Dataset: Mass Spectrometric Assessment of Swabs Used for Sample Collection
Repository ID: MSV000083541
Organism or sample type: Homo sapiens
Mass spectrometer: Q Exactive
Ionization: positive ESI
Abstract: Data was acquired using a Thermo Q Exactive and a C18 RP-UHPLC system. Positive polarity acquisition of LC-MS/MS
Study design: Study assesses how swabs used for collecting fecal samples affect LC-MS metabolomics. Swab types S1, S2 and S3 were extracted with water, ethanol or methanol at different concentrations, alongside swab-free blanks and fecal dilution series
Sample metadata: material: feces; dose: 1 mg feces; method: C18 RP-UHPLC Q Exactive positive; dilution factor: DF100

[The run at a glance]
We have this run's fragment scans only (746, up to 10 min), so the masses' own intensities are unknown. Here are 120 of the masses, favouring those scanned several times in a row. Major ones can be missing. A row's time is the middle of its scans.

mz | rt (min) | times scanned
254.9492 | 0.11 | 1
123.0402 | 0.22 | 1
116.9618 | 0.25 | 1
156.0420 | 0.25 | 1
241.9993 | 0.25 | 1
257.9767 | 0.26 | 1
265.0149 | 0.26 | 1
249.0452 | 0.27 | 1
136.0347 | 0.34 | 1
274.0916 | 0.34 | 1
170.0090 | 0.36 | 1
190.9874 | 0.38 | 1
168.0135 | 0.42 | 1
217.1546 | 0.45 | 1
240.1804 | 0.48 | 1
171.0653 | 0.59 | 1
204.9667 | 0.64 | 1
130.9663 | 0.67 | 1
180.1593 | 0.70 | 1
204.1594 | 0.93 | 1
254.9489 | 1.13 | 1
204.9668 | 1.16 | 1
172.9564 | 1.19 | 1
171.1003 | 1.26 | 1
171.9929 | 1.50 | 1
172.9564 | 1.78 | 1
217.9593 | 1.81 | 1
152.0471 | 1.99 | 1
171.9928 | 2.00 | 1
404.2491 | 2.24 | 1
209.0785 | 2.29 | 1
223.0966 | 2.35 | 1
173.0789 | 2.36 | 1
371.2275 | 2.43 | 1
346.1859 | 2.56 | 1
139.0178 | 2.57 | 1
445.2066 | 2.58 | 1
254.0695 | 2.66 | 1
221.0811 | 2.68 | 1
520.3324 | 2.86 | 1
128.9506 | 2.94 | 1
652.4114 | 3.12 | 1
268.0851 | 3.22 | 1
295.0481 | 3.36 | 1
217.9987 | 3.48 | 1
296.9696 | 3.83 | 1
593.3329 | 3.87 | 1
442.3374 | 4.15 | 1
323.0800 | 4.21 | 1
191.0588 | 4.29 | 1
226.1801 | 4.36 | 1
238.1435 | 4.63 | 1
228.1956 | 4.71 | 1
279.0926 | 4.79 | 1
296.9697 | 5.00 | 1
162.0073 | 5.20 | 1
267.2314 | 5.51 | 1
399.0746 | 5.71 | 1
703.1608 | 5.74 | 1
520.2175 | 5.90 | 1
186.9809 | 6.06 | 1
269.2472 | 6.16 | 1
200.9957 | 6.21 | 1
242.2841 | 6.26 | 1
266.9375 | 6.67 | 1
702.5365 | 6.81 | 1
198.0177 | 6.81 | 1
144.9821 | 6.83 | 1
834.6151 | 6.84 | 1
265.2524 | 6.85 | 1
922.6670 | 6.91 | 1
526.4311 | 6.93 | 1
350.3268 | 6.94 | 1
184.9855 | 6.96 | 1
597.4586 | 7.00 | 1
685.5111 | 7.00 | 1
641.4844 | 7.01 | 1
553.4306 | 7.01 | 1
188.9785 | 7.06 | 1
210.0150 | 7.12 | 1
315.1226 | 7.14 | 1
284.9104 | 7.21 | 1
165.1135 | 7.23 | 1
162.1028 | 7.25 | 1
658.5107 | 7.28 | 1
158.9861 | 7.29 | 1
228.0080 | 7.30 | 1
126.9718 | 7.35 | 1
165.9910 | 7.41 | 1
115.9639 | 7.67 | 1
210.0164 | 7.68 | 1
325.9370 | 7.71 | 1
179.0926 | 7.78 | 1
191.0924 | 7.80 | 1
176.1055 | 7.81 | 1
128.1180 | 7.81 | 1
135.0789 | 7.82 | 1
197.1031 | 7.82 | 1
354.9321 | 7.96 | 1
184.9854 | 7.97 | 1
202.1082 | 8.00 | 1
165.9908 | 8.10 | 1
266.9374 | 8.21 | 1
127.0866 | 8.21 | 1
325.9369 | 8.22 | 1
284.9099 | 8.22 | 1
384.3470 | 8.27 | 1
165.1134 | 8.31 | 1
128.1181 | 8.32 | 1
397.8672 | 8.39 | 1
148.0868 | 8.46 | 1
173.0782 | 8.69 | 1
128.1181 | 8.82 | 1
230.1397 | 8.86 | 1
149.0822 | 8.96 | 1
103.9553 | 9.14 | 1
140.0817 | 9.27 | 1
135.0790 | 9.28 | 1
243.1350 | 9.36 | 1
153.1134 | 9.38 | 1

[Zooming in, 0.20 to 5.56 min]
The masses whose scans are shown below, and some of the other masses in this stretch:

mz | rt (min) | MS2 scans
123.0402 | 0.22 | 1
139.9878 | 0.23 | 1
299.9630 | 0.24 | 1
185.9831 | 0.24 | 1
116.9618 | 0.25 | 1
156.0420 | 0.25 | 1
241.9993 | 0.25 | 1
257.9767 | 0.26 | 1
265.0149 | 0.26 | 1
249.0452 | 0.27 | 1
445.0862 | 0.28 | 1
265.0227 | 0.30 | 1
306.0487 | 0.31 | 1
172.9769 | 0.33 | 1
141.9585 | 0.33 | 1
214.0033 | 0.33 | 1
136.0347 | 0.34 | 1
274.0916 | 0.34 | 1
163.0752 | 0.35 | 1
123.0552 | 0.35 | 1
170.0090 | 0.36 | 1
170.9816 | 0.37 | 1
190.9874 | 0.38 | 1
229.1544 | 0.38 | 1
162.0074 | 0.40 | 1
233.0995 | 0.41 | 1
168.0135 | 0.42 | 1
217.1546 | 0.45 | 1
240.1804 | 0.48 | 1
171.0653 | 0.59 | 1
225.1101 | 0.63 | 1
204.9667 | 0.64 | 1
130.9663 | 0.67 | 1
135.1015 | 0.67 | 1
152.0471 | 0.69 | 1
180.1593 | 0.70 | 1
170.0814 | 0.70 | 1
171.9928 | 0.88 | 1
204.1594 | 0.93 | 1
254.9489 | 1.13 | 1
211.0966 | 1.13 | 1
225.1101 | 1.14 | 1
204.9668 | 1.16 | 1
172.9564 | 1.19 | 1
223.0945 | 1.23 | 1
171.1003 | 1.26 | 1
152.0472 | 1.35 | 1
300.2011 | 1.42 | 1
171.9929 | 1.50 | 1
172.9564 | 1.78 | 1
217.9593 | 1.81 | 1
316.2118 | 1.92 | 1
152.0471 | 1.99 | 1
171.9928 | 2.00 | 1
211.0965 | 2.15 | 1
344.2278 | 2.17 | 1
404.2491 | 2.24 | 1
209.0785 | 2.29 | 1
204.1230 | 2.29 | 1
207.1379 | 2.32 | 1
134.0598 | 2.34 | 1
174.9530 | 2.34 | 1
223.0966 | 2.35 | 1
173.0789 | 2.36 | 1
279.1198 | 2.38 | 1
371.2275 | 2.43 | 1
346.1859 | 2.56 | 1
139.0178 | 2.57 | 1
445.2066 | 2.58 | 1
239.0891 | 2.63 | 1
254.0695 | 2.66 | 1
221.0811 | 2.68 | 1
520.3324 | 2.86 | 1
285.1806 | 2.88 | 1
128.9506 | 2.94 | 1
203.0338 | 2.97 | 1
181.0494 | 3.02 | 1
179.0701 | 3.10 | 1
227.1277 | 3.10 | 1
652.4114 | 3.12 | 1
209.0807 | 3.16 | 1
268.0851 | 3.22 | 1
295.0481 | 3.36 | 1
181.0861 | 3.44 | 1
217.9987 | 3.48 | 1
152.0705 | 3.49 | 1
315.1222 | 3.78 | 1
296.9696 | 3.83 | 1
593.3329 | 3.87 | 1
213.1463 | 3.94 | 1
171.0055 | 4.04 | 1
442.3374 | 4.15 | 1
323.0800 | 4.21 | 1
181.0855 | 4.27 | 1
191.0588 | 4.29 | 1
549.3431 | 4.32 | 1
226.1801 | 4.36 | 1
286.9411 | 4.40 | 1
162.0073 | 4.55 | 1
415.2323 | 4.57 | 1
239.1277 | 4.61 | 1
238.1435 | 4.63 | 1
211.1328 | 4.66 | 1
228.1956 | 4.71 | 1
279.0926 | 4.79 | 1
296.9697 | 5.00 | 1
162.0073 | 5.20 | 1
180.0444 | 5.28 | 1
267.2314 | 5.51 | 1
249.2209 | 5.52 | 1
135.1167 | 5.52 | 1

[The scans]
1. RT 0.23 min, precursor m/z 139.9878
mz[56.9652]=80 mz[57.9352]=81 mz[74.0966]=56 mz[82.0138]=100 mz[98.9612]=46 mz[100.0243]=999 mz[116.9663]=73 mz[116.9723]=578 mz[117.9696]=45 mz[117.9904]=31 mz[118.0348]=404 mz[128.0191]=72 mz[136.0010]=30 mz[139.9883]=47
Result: Reads as inorganic or metal-containing ion. Confidence 0.80.

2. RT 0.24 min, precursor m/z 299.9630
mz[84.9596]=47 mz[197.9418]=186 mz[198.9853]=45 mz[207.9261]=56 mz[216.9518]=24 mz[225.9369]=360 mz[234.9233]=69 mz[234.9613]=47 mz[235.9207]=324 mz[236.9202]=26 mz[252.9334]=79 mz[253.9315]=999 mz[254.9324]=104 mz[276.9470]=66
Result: Reads as inorganic or metal-containing ion. Confidence 0.80.

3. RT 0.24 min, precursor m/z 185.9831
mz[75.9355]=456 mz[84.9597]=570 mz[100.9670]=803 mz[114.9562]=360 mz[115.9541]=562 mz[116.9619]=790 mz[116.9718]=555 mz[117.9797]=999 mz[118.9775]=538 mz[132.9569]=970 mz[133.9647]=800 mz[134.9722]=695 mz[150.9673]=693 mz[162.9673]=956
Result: Reads as inorganic or metal-containing ion. Confidence 0.80.

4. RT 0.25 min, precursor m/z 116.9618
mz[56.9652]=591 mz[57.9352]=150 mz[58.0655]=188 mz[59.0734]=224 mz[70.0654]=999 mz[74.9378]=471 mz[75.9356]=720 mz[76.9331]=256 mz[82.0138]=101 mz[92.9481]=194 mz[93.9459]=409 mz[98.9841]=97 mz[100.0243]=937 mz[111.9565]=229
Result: Reads as inorganic or metal-containing ion. A better scan would help confirm this. Confidence 0.78.

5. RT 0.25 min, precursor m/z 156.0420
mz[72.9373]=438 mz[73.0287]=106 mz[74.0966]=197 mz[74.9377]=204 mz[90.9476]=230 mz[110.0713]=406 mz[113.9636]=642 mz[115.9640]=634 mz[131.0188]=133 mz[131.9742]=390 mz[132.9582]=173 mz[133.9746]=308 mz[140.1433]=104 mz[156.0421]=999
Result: Low-mass fragments fit 73.0287 C3H5O2+.

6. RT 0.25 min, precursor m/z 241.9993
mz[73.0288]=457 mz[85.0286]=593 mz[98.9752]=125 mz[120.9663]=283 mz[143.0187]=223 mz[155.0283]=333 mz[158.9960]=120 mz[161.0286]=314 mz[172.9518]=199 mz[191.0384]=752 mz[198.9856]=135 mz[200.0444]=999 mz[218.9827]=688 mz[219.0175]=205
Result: Reads as inorganic or metal-containing ion. A better scan would help confirm this. Confidence 0.77.

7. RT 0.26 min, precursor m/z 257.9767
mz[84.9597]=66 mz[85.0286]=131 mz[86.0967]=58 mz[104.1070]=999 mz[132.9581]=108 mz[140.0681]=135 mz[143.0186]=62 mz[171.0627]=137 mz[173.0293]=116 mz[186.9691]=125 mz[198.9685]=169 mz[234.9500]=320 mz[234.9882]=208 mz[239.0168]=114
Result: Reads as inorganic or metal-containing ion. A better scan would help confirm this. Confidence 0.77.

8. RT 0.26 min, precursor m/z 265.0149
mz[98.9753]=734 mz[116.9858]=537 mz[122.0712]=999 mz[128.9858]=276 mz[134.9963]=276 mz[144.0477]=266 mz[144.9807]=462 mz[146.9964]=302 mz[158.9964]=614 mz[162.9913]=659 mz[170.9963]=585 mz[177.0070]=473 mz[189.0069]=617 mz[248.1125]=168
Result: Likely calcium adduct ion: CaC12H10O3Na+. Confidence 0.73.

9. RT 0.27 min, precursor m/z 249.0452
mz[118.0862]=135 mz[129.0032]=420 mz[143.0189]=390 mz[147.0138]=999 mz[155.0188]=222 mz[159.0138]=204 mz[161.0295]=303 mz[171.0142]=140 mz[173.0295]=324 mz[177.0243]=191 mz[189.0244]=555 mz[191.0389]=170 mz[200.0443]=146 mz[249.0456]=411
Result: Precursor loses C2H4O2 to 189.0244.

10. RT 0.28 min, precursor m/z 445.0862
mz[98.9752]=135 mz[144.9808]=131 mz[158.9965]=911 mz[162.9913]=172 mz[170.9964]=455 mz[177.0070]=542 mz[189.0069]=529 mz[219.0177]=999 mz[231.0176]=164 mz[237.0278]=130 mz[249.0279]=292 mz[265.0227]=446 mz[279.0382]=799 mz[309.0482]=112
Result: Formula candidates: C11H27O14P2+ 0.10. Precursor loses C6H12O6 to 265.0227.

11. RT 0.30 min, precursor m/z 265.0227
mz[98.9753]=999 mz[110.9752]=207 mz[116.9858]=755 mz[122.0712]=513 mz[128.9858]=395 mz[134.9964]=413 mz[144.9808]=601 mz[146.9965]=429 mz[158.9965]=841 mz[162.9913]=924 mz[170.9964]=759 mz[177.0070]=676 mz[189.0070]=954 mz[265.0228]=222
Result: Likely calcium adduct ion: CaC7H13O8+. Confidence 0.97.

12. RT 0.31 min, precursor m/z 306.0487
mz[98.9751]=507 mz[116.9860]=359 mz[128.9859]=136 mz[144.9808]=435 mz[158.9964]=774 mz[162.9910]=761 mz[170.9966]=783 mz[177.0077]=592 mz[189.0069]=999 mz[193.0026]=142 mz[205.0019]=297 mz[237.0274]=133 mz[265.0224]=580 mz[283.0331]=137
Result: Reads as metal adduct ion. Confidence 0.81.

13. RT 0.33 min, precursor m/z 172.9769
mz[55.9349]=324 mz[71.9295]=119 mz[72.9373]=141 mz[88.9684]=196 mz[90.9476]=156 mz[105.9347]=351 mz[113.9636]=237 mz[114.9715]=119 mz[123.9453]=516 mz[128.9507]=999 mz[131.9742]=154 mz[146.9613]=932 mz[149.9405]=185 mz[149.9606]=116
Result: Reads as inorganic or metal-containing ion. Confidence 0.80.

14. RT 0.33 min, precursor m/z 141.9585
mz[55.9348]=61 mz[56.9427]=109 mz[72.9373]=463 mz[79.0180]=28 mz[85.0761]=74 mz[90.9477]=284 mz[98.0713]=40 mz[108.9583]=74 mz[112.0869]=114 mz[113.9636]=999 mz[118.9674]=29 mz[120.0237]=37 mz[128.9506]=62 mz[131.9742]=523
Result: Reads as inorganic or metal-containing ion. Confidence 0.80.

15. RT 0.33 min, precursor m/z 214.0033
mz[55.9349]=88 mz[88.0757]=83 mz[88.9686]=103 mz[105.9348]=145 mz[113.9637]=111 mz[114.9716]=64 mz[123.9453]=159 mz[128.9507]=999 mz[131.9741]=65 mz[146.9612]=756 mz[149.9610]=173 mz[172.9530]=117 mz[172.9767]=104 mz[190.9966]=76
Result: Reads as inorganic or metal-containing ion. Confidence 0.80.

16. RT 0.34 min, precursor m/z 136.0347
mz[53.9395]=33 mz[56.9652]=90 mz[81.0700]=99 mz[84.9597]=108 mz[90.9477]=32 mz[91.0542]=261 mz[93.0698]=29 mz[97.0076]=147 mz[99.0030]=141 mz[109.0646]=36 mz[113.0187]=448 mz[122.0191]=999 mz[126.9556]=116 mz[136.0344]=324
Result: Low-mass fragments fit 91.0542 C7H7+. Possible markers: 91.0542 (benzyl or tropylium).

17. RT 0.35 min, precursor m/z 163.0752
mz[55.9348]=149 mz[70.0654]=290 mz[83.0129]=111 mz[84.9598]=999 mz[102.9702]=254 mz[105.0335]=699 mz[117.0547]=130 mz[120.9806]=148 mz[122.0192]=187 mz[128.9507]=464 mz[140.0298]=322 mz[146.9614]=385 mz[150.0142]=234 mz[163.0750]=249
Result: Low-mass fragments fit 83.0129 C4H3O2+, 70.0654 C4H8N+. Possible markers: 70.0654 (proline immonium).

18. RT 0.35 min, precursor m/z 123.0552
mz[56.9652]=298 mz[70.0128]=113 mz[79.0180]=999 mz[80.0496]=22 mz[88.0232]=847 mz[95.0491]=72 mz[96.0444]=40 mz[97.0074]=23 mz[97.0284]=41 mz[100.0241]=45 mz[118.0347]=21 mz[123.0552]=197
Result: Likely formula C6H6N2O ([M+H]+, ion C6H7N2O+). Much of the strong signal is not assigned to this ion.

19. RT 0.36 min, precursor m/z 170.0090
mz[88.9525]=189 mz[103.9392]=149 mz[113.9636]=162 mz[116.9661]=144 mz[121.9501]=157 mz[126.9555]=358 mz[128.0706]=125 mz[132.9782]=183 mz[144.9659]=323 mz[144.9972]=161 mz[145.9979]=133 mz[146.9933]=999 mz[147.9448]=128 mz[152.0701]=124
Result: Reads as inorganic or metal-containing ion. Confidence 0.80.

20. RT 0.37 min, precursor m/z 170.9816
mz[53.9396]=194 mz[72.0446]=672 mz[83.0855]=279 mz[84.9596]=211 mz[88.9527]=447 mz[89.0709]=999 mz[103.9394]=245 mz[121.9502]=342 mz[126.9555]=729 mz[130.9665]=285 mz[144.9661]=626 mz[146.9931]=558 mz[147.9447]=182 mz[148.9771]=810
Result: Reads as inorganic or metal-containing ion. Confidence 0.80.

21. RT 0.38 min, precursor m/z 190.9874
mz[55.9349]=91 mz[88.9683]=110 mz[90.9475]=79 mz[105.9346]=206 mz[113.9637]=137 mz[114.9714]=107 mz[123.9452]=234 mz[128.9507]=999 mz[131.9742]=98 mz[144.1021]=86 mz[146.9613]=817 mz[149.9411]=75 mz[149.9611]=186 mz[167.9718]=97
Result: Reads as inorganic or metal-containing ion. Confidence 0.80.

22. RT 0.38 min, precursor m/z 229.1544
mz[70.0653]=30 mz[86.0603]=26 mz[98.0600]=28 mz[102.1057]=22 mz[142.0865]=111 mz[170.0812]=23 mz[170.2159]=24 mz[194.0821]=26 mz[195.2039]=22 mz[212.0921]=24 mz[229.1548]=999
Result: Likely Tmap, CC(C(=O)N1CCCC1C(=O)[O-])[N+](C)(C)C (C11H21N2O3, [M]+). Confidence 0.74.
Structure candidates for C11H20N2O3 [M]+, most likely first: Tmap, CC(C(=O)N1CCCC1C(=O)[O-])[N+](C)(C)C: 0.74 | something else: 0.26
Annotated peaks: 229.1548 C11H21N2O3+ (precursor) | 170.0812 C8H12NO3+ (loss of C3H9N) | 142.0865 C7H12NO2+ (loss of C4H9NO) | 98.0600 C5H8NO+ (loss of C6H13NO2) | 86.0603 C4H8NO+ (loss of C7H13NO2) | 70.0653 C4H8N+ pyrrolinium (proline/pyrrolidine immonium)

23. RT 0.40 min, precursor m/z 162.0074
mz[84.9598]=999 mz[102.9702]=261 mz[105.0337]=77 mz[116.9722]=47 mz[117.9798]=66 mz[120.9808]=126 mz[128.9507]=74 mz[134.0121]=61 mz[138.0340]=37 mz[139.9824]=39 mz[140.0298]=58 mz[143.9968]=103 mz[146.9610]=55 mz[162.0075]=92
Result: Reads as inorganic or metal-containing ion. Confidence 0.80.

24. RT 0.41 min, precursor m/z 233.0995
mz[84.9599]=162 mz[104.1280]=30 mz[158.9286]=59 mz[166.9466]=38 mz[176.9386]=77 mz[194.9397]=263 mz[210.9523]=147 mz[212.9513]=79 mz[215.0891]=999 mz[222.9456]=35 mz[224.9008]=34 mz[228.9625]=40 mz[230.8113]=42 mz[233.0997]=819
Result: Best ion formula, uncertain: C8H18NaO6+. A better scan would help confirm this. Confidence 0.76.
Annotated peaks: 233.0997 C8H18NaO6+ (precursor) | 215.0891 C8H16NaO5+ (loss of H2O)

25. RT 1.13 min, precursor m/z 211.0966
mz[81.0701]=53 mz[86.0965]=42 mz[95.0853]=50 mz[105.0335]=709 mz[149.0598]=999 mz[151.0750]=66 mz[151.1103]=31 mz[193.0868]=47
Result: [M+H]+ of C11H14O4; a weak lead is 2-(2-Hydroxyethoxy)ethyl benzoate, O=C(OCCOCCO)c1ccccc1 or something close to it. Confidence 0.52. Likely class: Benzene and substituted derivatives.
Structure candidates for C11H14O4 [M+H]+, most likely first: 2-(2-Hydroxyethoxy)ethyl benzoate, O=C(OCCOCCO)c1ccccc1: 0.43 | something else: 0.57
Annotated peaks: 193.0868 C11H13O3+ (loss of H2O) | 151.0750 C9H11O2+ (loss of C2H4O2) | 149.0598 C9H9O2+ (loss of C2H6O2) | 105.0335 C7H5O+ (loss of C4H10O3) | 95.0853 C7H11+ (loss of C4H4O4) | 81.0701 C6H9+ (loss of C5H6O4)

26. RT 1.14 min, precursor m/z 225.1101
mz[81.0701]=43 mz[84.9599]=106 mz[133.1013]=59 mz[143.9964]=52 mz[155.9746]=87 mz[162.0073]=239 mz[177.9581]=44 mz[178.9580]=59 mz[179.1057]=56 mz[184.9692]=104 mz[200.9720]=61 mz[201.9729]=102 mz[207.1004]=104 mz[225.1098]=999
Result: Precursor loses H2O to 207.1004, CH2O2 to 179.1057. Low-mass fragments fit 81.0701 C6H9+.

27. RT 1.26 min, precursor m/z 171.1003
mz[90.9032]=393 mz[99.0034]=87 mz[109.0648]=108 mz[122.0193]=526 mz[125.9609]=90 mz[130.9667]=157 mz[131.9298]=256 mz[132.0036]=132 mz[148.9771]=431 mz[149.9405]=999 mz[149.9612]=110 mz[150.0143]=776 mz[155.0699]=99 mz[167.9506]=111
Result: Best ion formula, uncertain: C9H15O3+. A better scan would help confirm this. Much of the strong signal is not assigned to this ion.

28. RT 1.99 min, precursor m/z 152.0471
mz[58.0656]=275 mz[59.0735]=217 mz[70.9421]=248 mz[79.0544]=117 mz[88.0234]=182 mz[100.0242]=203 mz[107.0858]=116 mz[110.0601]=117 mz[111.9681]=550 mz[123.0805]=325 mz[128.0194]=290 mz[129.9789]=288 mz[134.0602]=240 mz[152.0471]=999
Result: Low-mass fragments fit 79.0544 C6H7+, 58.0656 C3H8N+.

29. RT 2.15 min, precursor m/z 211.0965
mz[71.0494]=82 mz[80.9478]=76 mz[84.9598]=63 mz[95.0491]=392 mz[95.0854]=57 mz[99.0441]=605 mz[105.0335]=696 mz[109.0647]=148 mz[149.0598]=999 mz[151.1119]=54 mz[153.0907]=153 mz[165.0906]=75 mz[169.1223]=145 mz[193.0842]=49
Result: [M+H]+ of C11H14O4; a weak lead is 2-(2-Hydroxyethoxy)ethyl benzoate, O=C(OCCOCCO)c1ccccc1 or something close to it. Confidence 0.51. Likely class: Benzene and substituted derivatives.
Structure candidates for C11H14O4 [M+H]+, most likely first: 2-(2-Hydroxyethoxy)ethyl benzoate, O=C(OCCOCCO)c1ccccc1: 0.49 | something else: 0.51
Annotated peaks: 165.0906 C10H13O2+ (loss of CH2O2) | 153.0907 C9H13O2+ (loss of C2H2O2) | 149.0598 C9H9O2+ (loss of C2H6O2) | 109.0647 C7H9O+ (loss of C4H6O3) | 105.0335 C7H5O+ (loss of C4H10O3) | 99.0441 C5H7O2+ (loss of C6H8O2) | 95.0854 C7H11+ (loss of C4H4O4) | 95.0491 C6H7O+ (loss of C5H8O3) | 71.0494 C4H7O+ (loss of C7H8O3)

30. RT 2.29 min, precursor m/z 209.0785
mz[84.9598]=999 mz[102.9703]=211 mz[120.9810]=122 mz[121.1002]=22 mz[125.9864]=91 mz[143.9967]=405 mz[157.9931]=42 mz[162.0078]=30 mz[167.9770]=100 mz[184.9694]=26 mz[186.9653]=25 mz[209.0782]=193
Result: The ion is C9H14NaO4+. This ion alone may not settle the call. Much of the strong signal is not assigned to this ion.

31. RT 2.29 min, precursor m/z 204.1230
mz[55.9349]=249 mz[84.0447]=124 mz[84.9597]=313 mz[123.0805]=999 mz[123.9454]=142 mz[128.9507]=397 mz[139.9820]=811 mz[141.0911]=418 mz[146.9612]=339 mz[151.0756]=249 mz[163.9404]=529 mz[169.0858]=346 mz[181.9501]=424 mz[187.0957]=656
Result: Likely formula C9H14O4 ([M+NH4]+, ion C9H18NO4+). Much of the strong signal is not assigned to this ion.

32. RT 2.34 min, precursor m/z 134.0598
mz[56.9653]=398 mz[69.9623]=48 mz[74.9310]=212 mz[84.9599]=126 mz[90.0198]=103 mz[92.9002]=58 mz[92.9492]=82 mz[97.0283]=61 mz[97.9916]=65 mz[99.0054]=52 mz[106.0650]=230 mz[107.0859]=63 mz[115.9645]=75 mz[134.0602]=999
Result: Best ion formula, uncertain: C8H8NO+.

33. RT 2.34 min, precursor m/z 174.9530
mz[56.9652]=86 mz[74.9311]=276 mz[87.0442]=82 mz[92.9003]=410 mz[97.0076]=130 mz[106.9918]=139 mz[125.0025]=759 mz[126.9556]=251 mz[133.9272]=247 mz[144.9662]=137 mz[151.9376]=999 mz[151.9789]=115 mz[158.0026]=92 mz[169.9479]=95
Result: Reads as inorganic or metal-containing ion. Confidence 0.80.

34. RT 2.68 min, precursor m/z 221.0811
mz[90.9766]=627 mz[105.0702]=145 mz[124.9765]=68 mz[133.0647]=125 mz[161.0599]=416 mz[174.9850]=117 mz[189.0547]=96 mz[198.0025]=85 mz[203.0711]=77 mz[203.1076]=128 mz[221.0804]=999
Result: Best ion formula, uncertain: C12H13O4+.

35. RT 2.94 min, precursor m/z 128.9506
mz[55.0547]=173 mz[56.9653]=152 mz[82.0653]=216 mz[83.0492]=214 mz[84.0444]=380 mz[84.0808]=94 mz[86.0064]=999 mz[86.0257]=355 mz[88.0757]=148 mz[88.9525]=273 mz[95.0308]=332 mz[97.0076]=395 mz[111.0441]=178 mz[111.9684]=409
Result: Unknown.

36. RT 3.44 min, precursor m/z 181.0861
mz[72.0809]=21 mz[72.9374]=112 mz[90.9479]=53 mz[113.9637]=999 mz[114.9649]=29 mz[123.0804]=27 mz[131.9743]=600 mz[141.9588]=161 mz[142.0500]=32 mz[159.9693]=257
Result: Best ion formula, uncertain: C10H13O3+. Much of the strong signal is not assigned to this ion.

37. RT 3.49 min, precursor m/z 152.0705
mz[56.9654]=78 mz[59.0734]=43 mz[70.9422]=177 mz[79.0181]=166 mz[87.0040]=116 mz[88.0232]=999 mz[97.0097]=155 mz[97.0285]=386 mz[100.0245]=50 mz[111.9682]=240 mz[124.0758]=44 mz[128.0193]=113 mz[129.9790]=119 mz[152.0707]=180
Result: The ion is C8H10NO2+. Much of the strong signal is not assigned to this ion.

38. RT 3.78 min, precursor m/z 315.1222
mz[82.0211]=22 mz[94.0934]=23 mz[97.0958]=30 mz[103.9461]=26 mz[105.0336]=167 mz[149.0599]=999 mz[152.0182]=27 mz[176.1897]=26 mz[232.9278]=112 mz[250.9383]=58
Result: Best ion formula, uncertain: C18H19O5+. A better scan would help confirm this. Confidence 0.71.
Annotated peaks: 149.0599 C9H9O2+ (loss of C9H10O3) | 105.0336 C7H5O+

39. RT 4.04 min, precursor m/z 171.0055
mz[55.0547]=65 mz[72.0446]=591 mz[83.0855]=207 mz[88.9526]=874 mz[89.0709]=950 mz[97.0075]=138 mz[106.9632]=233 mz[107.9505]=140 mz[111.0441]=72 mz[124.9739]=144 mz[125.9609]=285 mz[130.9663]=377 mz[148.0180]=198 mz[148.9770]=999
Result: Not annotated.

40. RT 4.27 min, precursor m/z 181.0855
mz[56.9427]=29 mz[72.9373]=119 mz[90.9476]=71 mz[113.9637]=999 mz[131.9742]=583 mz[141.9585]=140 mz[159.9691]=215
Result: Reads as inorganic or metal-containing ion. Confidence 0.80.

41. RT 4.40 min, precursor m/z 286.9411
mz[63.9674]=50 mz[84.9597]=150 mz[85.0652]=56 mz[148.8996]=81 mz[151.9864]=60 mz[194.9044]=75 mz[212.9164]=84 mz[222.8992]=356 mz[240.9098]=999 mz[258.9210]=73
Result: Reads as inorganic or metal-containing ion. Confidence 0.80.

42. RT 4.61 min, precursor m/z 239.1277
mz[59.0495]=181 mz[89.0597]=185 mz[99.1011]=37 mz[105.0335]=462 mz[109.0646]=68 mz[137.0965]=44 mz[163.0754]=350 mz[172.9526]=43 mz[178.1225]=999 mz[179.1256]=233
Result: Likely formula C13H18O4 ([M+H]+, ion C13H19O4+).

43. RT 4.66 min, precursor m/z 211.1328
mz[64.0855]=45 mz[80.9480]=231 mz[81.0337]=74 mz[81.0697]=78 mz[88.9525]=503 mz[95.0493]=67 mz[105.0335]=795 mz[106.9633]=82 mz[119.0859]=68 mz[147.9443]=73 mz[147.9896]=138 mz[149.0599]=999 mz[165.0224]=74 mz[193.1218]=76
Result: Likely formula C12H18O3 ([M+H]+, ion C12H19O3+). Confidence 0.73.
Annotated peaks: 193.1218 C12H17O2+ (loss of H2O) | 149.0599 C9H9O2+ | 119.0859 C9H11+ (loss of C3H8O3) | 105.0335 C7H5O+ | 95.0493 C6H7O+ (loss of C6H12O2) | 81.0697 C6H9+ (loss of C6H10O3) | 81.0337 C5H5O+ (loss of C7H14O2)

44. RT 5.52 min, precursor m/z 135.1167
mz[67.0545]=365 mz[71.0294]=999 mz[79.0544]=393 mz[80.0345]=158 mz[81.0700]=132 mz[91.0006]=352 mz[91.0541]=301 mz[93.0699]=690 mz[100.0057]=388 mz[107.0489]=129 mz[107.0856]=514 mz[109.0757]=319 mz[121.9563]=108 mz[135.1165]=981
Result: The ion is C10H15+.

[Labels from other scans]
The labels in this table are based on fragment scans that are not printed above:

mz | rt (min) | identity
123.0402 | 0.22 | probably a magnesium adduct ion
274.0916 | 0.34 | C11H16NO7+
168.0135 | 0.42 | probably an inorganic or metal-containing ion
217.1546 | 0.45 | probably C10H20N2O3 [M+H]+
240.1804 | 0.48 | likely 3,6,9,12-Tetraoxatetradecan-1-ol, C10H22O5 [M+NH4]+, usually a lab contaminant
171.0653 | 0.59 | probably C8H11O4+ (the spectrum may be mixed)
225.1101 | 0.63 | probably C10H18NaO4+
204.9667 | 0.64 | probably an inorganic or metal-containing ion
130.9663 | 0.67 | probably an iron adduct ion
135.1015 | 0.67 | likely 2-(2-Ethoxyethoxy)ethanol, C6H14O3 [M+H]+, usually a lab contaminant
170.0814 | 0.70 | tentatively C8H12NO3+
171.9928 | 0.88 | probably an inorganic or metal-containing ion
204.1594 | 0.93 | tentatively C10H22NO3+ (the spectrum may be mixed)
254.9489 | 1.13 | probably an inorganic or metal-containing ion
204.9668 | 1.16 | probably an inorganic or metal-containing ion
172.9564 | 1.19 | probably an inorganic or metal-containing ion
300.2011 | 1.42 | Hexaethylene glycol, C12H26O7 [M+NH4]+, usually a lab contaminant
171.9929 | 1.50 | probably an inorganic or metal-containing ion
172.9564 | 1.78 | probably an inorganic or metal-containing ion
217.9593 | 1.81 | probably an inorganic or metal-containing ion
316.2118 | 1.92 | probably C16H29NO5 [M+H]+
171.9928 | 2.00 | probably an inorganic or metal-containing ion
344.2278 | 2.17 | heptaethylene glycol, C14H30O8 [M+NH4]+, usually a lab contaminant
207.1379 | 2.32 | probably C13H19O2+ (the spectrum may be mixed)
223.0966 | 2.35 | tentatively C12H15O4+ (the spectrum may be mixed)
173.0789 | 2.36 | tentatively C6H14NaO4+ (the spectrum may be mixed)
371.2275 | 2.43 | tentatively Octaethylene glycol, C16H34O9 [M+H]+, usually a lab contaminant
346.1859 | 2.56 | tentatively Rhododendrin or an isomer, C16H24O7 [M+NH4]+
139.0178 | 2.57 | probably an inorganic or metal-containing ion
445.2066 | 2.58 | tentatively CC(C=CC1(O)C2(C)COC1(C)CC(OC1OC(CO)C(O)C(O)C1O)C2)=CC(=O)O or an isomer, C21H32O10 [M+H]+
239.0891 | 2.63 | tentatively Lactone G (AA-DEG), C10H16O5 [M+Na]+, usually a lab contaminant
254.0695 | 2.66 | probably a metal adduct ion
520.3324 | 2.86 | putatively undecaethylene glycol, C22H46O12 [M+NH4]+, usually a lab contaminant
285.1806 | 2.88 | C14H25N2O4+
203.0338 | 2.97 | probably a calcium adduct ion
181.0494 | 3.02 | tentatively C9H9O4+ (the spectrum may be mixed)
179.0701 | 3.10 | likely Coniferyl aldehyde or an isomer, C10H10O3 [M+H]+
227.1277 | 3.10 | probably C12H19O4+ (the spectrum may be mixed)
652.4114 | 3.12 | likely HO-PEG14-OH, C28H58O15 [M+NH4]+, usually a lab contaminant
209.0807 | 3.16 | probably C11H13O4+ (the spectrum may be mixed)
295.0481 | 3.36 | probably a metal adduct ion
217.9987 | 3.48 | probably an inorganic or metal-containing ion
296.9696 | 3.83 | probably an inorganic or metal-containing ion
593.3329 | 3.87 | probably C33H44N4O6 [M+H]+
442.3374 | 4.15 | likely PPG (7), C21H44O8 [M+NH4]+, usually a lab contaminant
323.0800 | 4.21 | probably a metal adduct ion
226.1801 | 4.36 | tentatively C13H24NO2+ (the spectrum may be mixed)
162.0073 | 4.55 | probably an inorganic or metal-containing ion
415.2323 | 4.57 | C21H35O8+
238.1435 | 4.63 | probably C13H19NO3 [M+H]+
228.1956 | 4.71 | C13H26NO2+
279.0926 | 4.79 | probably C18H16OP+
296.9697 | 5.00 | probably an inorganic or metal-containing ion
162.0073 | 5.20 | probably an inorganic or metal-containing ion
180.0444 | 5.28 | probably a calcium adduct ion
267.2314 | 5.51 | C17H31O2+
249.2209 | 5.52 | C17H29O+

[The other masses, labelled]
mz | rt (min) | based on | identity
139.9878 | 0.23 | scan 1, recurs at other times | probably an inorganic or metal-containing ion (perhaps background, or a peak's tail)
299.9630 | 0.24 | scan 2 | probably an inorganic or metal-containing ion
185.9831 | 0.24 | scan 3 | probably an inorganic or metal-containing ion
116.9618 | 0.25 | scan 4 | probably an inorganic or metal-containing ion
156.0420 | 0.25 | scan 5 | unknown
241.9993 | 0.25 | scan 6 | probably an inorganic or metal-containing ion
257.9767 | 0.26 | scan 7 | probably an inorganic or metal-containing ion
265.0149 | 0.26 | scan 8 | probably a calcium adduct ion
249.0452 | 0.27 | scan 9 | unknown
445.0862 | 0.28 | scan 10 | unknown
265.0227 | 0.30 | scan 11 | probably a calcium adduct ion
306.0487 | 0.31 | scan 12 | probably a metal adduct ion
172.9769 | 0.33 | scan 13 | probably an inorganic or metal-containing ion
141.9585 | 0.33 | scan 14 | probably an inorganic or metal-containing ion
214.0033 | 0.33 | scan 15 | probably an inorganic or metal-containing ion
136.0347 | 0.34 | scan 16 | unknown
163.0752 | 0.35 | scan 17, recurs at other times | unknown (perhaps background, or a peak's tail)
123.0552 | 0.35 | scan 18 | probably C6H6N2O [M+H]+ (the spectrum may be mixed)
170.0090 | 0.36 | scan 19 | probably an inorganic or metal-containing ion
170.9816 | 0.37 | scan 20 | probably an inorganic or metal-containing ion
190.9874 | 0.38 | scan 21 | probably an inorganic or metal-containing ion
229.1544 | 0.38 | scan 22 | likely Tmap, C11H21N2O3 [M]+
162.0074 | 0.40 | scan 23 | probably an inorganic or metal-containing ion
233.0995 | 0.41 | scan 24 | tentatively C8H18NaO6+
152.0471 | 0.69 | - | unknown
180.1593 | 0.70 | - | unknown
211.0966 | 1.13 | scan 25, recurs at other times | tentatively 2-(2-Hydroxyethoxy)ethyl benzoate or an isomer, C11H14O4 [M+H]+, usually a lab contaminant (perhaps background, or a peak's tail)
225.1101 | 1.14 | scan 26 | unknown
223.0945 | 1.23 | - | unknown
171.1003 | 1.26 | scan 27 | tentatively C9H15O3+ (the spectrum may be mixed)
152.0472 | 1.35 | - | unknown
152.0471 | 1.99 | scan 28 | unknown
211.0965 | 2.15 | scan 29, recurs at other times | tentatively 2-(2-Hydroxyethoxy)ethyl benzoate or an isomer, C11H14O4 [M+H]+, usually a lab contaminant (perhaps background, or a peak's tail)
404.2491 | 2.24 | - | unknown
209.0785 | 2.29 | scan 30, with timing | probably [M+Na]+ of the molecule that gives 204.1230 (C9H14O4)
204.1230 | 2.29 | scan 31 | probably C9H14O4 [M+NH4]+ (the spectrum may be mixed)
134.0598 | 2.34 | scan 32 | tentatively C8H8NO+
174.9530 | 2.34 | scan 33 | probably an inorganic or metal-containing ion
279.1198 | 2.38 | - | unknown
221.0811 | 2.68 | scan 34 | tentatively C12H13O4+
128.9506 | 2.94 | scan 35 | unknown
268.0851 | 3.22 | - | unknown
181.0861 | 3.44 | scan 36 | tentatively C10H13O3+ (the spectrum may be mixed)
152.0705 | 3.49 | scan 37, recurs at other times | probably C8H10NO2+ (the spectrum may be mixed) (perhaps background, or a peak's tail)
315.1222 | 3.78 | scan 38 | tentatively C18H19O5+
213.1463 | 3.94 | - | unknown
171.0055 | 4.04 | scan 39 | unknown
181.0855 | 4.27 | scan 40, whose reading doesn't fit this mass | unknown
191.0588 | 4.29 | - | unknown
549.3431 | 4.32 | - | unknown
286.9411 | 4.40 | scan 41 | probably an inorganic or metal-containing ion
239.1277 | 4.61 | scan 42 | probably C13H18O4 [M+H]+
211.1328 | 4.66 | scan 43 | probably C12H18O3 [M+H]+
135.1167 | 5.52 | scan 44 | probably C10H15+

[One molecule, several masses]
- At 2.29 min, 2 masses probably come from one molecule, C9H14O4: 204.1230 [M+NH4]+ and 209.0785 [M+Na]+.